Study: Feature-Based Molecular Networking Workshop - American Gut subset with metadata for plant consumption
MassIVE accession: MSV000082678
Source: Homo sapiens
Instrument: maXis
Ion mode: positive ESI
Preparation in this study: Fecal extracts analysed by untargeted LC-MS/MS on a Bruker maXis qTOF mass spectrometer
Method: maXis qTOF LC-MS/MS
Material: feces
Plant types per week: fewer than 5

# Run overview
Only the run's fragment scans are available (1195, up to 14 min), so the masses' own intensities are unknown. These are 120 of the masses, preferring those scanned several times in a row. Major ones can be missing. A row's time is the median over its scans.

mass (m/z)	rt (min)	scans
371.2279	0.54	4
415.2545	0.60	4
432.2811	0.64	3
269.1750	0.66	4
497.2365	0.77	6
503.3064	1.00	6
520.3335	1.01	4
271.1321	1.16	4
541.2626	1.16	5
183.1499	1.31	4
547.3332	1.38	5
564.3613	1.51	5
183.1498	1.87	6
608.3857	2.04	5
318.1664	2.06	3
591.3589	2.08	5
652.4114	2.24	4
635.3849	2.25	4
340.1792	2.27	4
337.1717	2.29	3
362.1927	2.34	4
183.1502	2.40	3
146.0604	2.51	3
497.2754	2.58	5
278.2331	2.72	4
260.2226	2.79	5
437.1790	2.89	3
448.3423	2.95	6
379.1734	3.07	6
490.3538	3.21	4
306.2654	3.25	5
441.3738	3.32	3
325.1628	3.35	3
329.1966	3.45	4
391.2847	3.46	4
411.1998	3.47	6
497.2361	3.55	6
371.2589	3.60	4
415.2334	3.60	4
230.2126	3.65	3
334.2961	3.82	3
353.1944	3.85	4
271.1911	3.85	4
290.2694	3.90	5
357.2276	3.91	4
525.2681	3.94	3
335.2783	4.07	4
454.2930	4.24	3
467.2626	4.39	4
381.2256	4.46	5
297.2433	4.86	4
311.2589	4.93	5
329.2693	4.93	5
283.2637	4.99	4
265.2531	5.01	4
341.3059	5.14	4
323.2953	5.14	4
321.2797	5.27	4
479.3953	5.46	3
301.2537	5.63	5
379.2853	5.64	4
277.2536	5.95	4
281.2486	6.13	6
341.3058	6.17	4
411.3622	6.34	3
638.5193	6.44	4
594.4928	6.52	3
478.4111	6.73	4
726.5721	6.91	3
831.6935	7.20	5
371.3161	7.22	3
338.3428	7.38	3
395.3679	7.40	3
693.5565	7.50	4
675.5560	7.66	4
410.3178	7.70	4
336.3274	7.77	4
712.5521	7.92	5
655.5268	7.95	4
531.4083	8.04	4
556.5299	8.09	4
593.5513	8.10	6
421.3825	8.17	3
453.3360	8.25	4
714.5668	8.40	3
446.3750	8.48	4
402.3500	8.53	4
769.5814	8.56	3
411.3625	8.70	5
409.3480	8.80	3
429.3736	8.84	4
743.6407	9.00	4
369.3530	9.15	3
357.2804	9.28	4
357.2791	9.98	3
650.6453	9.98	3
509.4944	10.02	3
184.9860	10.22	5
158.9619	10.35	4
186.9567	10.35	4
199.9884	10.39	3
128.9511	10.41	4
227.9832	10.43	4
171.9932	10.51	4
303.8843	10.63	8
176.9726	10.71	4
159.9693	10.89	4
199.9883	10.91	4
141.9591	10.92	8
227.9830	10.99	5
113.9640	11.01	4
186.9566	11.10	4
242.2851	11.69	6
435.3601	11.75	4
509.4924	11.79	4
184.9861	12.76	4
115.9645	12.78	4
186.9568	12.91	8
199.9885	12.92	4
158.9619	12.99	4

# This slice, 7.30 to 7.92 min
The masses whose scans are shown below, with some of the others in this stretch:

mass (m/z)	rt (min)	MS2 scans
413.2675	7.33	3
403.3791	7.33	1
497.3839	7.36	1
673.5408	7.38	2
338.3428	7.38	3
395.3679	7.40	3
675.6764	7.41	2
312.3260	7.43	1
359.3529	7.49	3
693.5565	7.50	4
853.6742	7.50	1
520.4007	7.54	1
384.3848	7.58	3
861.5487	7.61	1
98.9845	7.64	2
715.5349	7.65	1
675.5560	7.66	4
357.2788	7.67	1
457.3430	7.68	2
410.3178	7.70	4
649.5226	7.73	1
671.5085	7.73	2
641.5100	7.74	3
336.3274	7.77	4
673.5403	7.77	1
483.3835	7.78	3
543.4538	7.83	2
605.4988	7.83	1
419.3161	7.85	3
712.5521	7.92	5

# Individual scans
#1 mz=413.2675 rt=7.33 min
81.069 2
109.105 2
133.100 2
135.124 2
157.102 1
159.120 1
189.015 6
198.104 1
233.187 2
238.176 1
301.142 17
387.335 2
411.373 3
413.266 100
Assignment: Tentatively Dioctyl Phthalate, CCCCCCCCOC(=O)c1ccccc1C(=O)OCCCCCCCC or a related isomer (C24H38O4, [M+Na]+). Class: Benzene and substituted derivatives.
Annotated peaks:
413.266 = C24H38NaO4+ precursor
301.142 = C16H22NaO4+
233.187 = C14H26NaO+
189.015 = C8H6NaO4+
157.102 = C12H13+
81.069 = C6H9+

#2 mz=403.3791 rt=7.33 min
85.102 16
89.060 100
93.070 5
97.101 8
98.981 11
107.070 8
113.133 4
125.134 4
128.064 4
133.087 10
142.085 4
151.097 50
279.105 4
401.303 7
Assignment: Tentatively 2-[2-(2-octadecoxyethoxy)ethoxy]ethanol, CCCCCCCCCCCCCCCCCCOCCOCCOCCO or a related isomer (C24H50O4, [M+H]+).
Annotated peaks:
151.097 = C6H15O4+
113.133 = C8H17+
107.070 = C4H11O3+
97.101 = C7H13+
93.070 = C7H9+
85.102 = C6H13+

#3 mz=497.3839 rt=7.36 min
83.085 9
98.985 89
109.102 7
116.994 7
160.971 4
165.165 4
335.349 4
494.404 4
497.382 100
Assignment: Fragments with one fitting formula: 109.102 C8H13+, 83.085 C6H11+.

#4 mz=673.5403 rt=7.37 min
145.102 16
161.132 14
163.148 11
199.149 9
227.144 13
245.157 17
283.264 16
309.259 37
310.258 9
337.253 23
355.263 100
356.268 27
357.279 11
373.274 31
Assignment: C42H73O6+; most likely C42H72O6 as [M+H]+. No structure assigned.
Annotated peaks:
373.274 = C24H37O3+
357.279 = C24H37O2+
355.263 = C24H35O2+
337.253 = C24H33O+
309.259 = C23H33+
283.264 = C18H35O2+
227.144 = C16H19O+
199.149 = C15H19+
163.148 = C12H19+
161.132 = C12H17+
145.102 = C11H13+
Ranked candidates for C42H72O6 [M+H]+:
CCCCCCC(O)CCCCCCCCCCC(=O)OC1CCC2(C)C(CCC3C2CC(=O)C2(C)C(C(C)CCC(=O)O)CCC32)C1 (in silico), p=0.09
CCCCCCCCC=CCCCCCCCC(=O)OC1CCC2(C)C(C1)CC(O)C1C2CC(O)C2(C)C(C(C)CCC(=O)O)CCC12, p=0.07
none of these, p=0.84

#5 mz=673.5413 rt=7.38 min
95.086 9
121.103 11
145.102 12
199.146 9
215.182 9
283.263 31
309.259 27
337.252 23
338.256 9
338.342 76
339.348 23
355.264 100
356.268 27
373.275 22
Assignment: C42H73O6+; most likely C42H72O6 as [M+H]+. No structure assigned.
Annotated peaks:
373.275 = C24H37O3+
355.264 = C24H35O2+
337.252 = C24H33O+
309.259 = C23H33+
283.263 = C18H35O2+
145.102 = C11H13+
95.086 = C7H11+

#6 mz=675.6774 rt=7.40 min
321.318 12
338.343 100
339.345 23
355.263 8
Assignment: Ion formula C44H87N2O2+; adduct and structure open. Class: Fatty Acyls.
Annotated peaks:
338.343 = C22H44NO+
321.318 = C22H41O+

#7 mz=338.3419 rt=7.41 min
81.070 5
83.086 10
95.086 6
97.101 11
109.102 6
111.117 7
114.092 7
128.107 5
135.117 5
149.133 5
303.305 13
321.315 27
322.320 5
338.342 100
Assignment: FA 22:1 amide, C22H43NO, [M+H]+ (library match). Double-bond position and branching are not determined.
Annotated peaks:
338.342 = C22H44NO+ precursor
321.315 = C22H41O+ (NH3 lost)
303.305 = C22H39+ (H2O + NH3 lost)
149.133 = C11H17+
135.117 = C10H15+
128.107 = C7H14NO+
114.092 = C6H12NO+
111.117 = C8H15+
109.102 = C8H13+
97.101 = C7H13+
95.086 = C7H11+
83.086 = C6H11+
81.070 = C6H9+

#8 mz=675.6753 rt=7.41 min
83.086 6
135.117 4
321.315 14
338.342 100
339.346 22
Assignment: Appears at about the same time as scan 7, and the two masses fit one molecule, C22H43NO, as [M+H]+ there and [2M+H]+ here. The ion is then C44H87N2O2+.
Annotated peaks:
338.342 = C22H44NO+
321.315 = C22H41O+
135.117 = C10H15+
83.086 = C6H11+

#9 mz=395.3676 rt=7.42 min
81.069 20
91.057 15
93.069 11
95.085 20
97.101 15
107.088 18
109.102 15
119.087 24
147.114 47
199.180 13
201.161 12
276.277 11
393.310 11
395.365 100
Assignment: Ion formula probably C29H47+. This scan alone may not settle the call.

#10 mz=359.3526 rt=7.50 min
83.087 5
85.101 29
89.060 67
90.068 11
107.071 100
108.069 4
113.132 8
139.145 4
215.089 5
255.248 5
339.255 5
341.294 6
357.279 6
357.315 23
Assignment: C22H47O3+; most likely C22H46O3 as [M+H]+. No structure assigned.
Annotated peaks:
113.132 = C8H17+
107.071 = C4H11O3+
85.101 = C6H13+
83.087 = C6H11+
Ranked candidates for C22H46O3 [M+H]+:
2-(2-octadecoxyethoxy)ethanol, CCCCCCCCCCCCCCCCCCOCCOCCO, p=0.42
2-[2-(16-methylheptadecoxy)ethoxy]ethanol, CC(C)CCCCCCCCCCCCCCCOCCOCCO, p=0.06
none of these, p=0.52

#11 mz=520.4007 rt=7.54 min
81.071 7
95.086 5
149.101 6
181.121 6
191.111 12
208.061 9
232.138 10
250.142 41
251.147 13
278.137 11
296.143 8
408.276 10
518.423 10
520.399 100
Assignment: Fragments with one fitting formula: 95.086 C7H11+, 81.071 C6H9+.

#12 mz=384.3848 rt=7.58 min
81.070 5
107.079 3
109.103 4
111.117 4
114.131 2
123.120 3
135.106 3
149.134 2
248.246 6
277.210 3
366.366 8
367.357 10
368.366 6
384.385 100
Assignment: Ion formula probably C24H50NO2+.

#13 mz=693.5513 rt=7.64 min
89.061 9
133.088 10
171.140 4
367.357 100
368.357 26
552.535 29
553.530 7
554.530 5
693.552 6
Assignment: Tentatively CCCCCCCCCCCCCCCCCCCCCC(=O)OCCOCCOCCOCCOCCOCCOCCOCCO or a related isomer (C38H76O10, [M+H]+).
Annotated peaks:
693.552 = C38H77O10+ precursor
367.357 = C24H47O2+
171.140 = C10H19O2+

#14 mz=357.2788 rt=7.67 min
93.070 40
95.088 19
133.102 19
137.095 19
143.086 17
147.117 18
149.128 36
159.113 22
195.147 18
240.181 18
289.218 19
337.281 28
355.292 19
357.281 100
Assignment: Ion formula probably C24H37O2+. May be an in-source fragment.

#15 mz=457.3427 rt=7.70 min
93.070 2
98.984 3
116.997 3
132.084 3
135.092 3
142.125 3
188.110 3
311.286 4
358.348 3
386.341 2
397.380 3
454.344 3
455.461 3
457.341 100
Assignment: Neutral losses: C6H10O4 to 311.286. Fragments with one fitting formula: 135.092 C8H11N2+, 93.070 C7H9+.

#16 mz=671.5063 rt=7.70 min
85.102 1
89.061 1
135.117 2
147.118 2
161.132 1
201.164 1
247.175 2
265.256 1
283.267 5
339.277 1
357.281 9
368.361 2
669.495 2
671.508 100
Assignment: Fragments with one fitting formula: 147.118 C11H15+, 135.117 C10H15+, 89.061 C4H9O2+, 85.102 C6H13+.

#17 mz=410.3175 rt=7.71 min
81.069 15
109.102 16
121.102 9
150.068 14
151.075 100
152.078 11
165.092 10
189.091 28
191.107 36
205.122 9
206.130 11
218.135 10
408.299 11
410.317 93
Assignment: Precursor ion composition C28H42O2+; no structure assigned.
Annotated peaks:
410.317 = C28H42O2+ precursor
206.130 = C13H18O2+•
205.122 = C13H17O2+
191.107 = C12H15O2+
189.091 = C12H13O2+
165.092 = C10H13O2+
151.075 = C9H11O2+
150.068 = C9H10O2+•
121.102 = C9H13+
109.102 = C8H13+
81.069 = C6H9+

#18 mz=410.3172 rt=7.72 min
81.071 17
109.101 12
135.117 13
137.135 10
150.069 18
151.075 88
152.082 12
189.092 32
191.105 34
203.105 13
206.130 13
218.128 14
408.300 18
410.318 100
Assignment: Fragments with one fitting formula: 135.117 C10H15+, 109.101 C8H13+, 81.071 C6H9+.

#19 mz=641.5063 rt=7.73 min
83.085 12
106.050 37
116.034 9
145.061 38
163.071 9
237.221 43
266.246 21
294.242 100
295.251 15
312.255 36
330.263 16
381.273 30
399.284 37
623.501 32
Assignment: C36H69N2O7+; most likely C36H68N2O7 as [M+H]+. No structure assigned. Class: Carboxylic acids and derivatives.
Annotated peaks:
623.501 = C36H67N2O6+ (H2O lost)
399.284 = C21H39N2O5+
330.263 = C18H36NO4+
312.255 = C18H34NO3+
294.242 = C18H32NO2+
237.221 = C16H29O+
163.071 = C5H11N2O4+
145.061 = C5H9N2O3+
116.034 = C4H6NO3+
106.050 = C3H8NO3+
83.085 = C6H11+
Ranked candidates for C36H68N2O7 [M+H]+:
Topostin D (D640), CCCCCCCCCCCCCC(CC(=O)NCC(=O)NC(CO)C(=O)O)OC(=O)CCCCCCCCCCCC(C)C, p=0.14
CC(C)CCCCCCCCCCCC(=O)OC(CCCCCCCCCCC(C)C)CC(=O)NCC(=O)NC(CO)C(=O)O, p=0.14
NAGlySer 15:0/16:0, CCCCCCCCCCCCCCC(=O)OC(CCCCCCCC)CCCCCCC(=O)NCC(=O)NC(CO)C(=O)O, p=0.04
none of these, p=0.68

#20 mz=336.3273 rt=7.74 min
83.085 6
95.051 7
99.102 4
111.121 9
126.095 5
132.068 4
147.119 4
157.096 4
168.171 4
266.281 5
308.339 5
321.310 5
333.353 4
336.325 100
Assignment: Ion formula probably C22H42NO+. This scan alone may not settle the call.

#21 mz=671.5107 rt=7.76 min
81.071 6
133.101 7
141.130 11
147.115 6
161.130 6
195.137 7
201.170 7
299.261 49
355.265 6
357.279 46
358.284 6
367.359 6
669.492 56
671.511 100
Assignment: Fragments with one fitting formula: 81.071 C6H9+.

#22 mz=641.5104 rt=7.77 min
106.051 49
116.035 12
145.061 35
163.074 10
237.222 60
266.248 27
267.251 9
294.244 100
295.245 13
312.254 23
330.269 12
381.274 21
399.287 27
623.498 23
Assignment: C36H69N2O7+; most likely C36H68N2O7 as [M+H]+. No structure assigned.
Annotated peaks:
623.498 = C36H67N2O6+ (H2O lost)
399.287 = C21H39N2O5+
330.269 = C21H34N2O+•
312.254 = C18H34NO3+
294.244 = C18H32NO2+
266.248 = C17H32NO+
237.222 = C16H29O+
145.061 = C5H9N2O3+
116.035 = C4H6NO3+
106.051 = C3H8NO3+
Ranked candidates for C36H68N2O7 [M+H]+:
Topostin D (D640), CCCCCCCCCCCCCC(CC(=O)NCC(=O)NC(CO)C(=O)O)OC(=O)CCCCCCCCCCCC(C)C, p=0.14
CC(C)CCCCCCCCCCCC(=O)OC(CCCCCCCCCCC(C)C)CC(=O)NCC(=O)NC(CO)C(=O)O, p=0.14
NAGlySer 15:0/16:0, CCCCCCCCCCCCCCC(=O)OC(CCCCCCCC)CCCCCCC(=O)NCC(=O)NC(CO)C(=O)O, p=0.04
none of these, p=0.68

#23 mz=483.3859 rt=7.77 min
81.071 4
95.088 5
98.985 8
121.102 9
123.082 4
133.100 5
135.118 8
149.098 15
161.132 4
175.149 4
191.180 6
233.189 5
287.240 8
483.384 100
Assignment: Ion formula probably C32H51O3+. This spectrum alone may not be enough to confirm it.

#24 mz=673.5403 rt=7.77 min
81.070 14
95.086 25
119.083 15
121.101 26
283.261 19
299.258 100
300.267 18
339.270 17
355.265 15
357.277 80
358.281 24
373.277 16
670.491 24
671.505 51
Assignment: Ion formula probably C42H73O6+.
Annotated peaks:
373.277 = C24H37O3+
357.277 = C24H37O2+
355.265 = C24H35O2+
339.270 = C24H35O+
299.258 = C18H35O3+
121.101 = C9H13+
95.086 = C7H11+
81.070 = C6H9+

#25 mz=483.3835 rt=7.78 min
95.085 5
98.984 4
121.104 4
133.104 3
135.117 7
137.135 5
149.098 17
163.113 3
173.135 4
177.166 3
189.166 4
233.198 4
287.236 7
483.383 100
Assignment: Fragments with one fitting formula: 163.113 C11H15O+, 149.098 C10H13O+, 135.117 C10H15+, 95.085 C7H11+.

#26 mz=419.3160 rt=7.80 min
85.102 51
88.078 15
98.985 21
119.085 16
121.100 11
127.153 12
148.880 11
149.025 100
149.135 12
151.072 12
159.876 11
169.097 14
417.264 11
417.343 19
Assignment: C26H43O4+; most likely C26H42O4 as [M+H]+. No structure assigned. Much of the strong signal is not assigned to this ion.

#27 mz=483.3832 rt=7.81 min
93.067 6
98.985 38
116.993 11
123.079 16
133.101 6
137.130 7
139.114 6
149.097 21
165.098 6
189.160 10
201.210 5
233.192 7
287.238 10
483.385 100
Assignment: Ion formula probably C32H51O3+. This spectrum alone may not be enough to confirm it.

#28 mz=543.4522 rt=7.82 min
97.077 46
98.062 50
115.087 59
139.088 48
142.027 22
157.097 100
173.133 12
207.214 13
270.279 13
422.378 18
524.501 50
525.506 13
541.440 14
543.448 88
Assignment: Fragments with one fitting formula: 173.133 C13H17+, 115.087 C5H11N2O+, 97.077 C5H9N2+.

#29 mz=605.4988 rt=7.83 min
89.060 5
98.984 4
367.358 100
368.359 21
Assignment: C34H69O8+; most likely C34H68O8 as [M+H]+. No structure assigned.
Annotated peaks:
367.358 = C24H47O2+
Ranked candidates for C34H68O8 [M+H]+:
CCCCCCCCCCCCCCCCCCCCCC(=O)OCCOCCOCCOCCOCCOCCO (in silico), p=0.20
none of these, p=0.80

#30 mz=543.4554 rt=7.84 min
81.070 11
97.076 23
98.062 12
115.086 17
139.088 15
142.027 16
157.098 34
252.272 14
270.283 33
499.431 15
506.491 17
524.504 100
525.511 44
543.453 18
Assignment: Fragments with one fitting formula: 139.088 C7H11N2O+, 115.086 C5H11N2O+, 97.076 C5H9N2+, 81.070 C6H9+.

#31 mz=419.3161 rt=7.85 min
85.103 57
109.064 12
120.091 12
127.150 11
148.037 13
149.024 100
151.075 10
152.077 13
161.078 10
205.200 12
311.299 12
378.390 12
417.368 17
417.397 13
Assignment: Ion formula C26H43O4+; adduct and structure open. Much of the strong signal is not assigned to this ion.

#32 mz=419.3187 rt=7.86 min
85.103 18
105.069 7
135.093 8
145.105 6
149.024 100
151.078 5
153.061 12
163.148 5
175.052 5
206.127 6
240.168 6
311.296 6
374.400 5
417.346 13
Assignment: Ion formula C26H43O4+; adduct and structure open. This scan alone may not settle the call.
Annotated peaks:
311.296 = C20H39O2+
163.148 = C12H19+
149.024 = C8H5O3+
105.069 = C8H9+

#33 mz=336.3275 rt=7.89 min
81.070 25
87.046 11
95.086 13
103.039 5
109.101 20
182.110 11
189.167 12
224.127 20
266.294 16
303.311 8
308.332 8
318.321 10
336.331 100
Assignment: Neutral losses: CO to 308.332. Fragments with one fitting formula: 103.039 C4H7O3+, 95.086 C7H11+, 81.070 C6H9+.

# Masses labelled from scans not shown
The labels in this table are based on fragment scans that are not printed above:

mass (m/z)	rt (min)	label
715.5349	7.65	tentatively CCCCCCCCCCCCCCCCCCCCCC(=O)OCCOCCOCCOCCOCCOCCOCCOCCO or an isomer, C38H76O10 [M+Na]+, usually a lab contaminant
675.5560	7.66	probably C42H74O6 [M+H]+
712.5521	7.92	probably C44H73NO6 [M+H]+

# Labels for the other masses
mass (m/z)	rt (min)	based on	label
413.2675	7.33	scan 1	tentatively Dioctyl Phthalate or an isomer, C24H38O4 [M+Na]+, usually a lab contaminant
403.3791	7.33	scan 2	tentatively 2-[2-(2-octadecoxyethoxy)ethoxy]ethanol or an isomer, C24H50O4 [M+H]+, usually a lab contaminant
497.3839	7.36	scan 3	unknown
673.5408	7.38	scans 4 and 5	probably C42H72O6 [M+H]+
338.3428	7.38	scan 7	putatively FA 22:1 amide, C22H43NO [M+H]+, usually a lab contaminant
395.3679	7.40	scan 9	tentatively C29H47+
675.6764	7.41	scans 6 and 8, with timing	probably [2M+H]+ of the molecule that gives 338.3428 (putatively FA 22:1 amide), usually a lab contaminant
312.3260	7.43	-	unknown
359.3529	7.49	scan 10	probably C22H46O3 [M+H]+
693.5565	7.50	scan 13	tentatively CCCCCCCCCCCCCCCCCCCCCC(=O)OCCOCCOCCOCCOCCOCCOCCOCCO or an isomer, C38H76O10 [M+H]+, usually a lab contaminant
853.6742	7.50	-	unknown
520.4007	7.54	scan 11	unknown
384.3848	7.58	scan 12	tentatively C24H50NO2+
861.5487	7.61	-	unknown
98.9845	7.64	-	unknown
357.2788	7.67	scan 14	tentatively C24H37O2+
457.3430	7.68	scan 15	unknown
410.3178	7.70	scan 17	C28H42O2+
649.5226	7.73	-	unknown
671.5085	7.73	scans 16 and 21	unknown
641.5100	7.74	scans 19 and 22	probably C36H68N2O7 [M+H]+
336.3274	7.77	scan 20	tentatively C22H42NO+
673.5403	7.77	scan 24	tentatively C42H73O6+
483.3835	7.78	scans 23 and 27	tentatively C32H51O3+
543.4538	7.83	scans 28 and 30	unknown
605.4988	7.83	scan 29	probably C34H68O8 [M+H]+
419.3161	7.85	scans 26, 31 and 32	probably C26H42O4 [M+H]+ (the spectrum may be mixed)

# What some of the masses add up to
- At 7.38 min, 2 masses probably come from one molecule, putatively FA 22:1 amide (C22H43NO), usually a lab contaminant: 338.3428 [M+H]+ and 675.6764 [2M+H]+.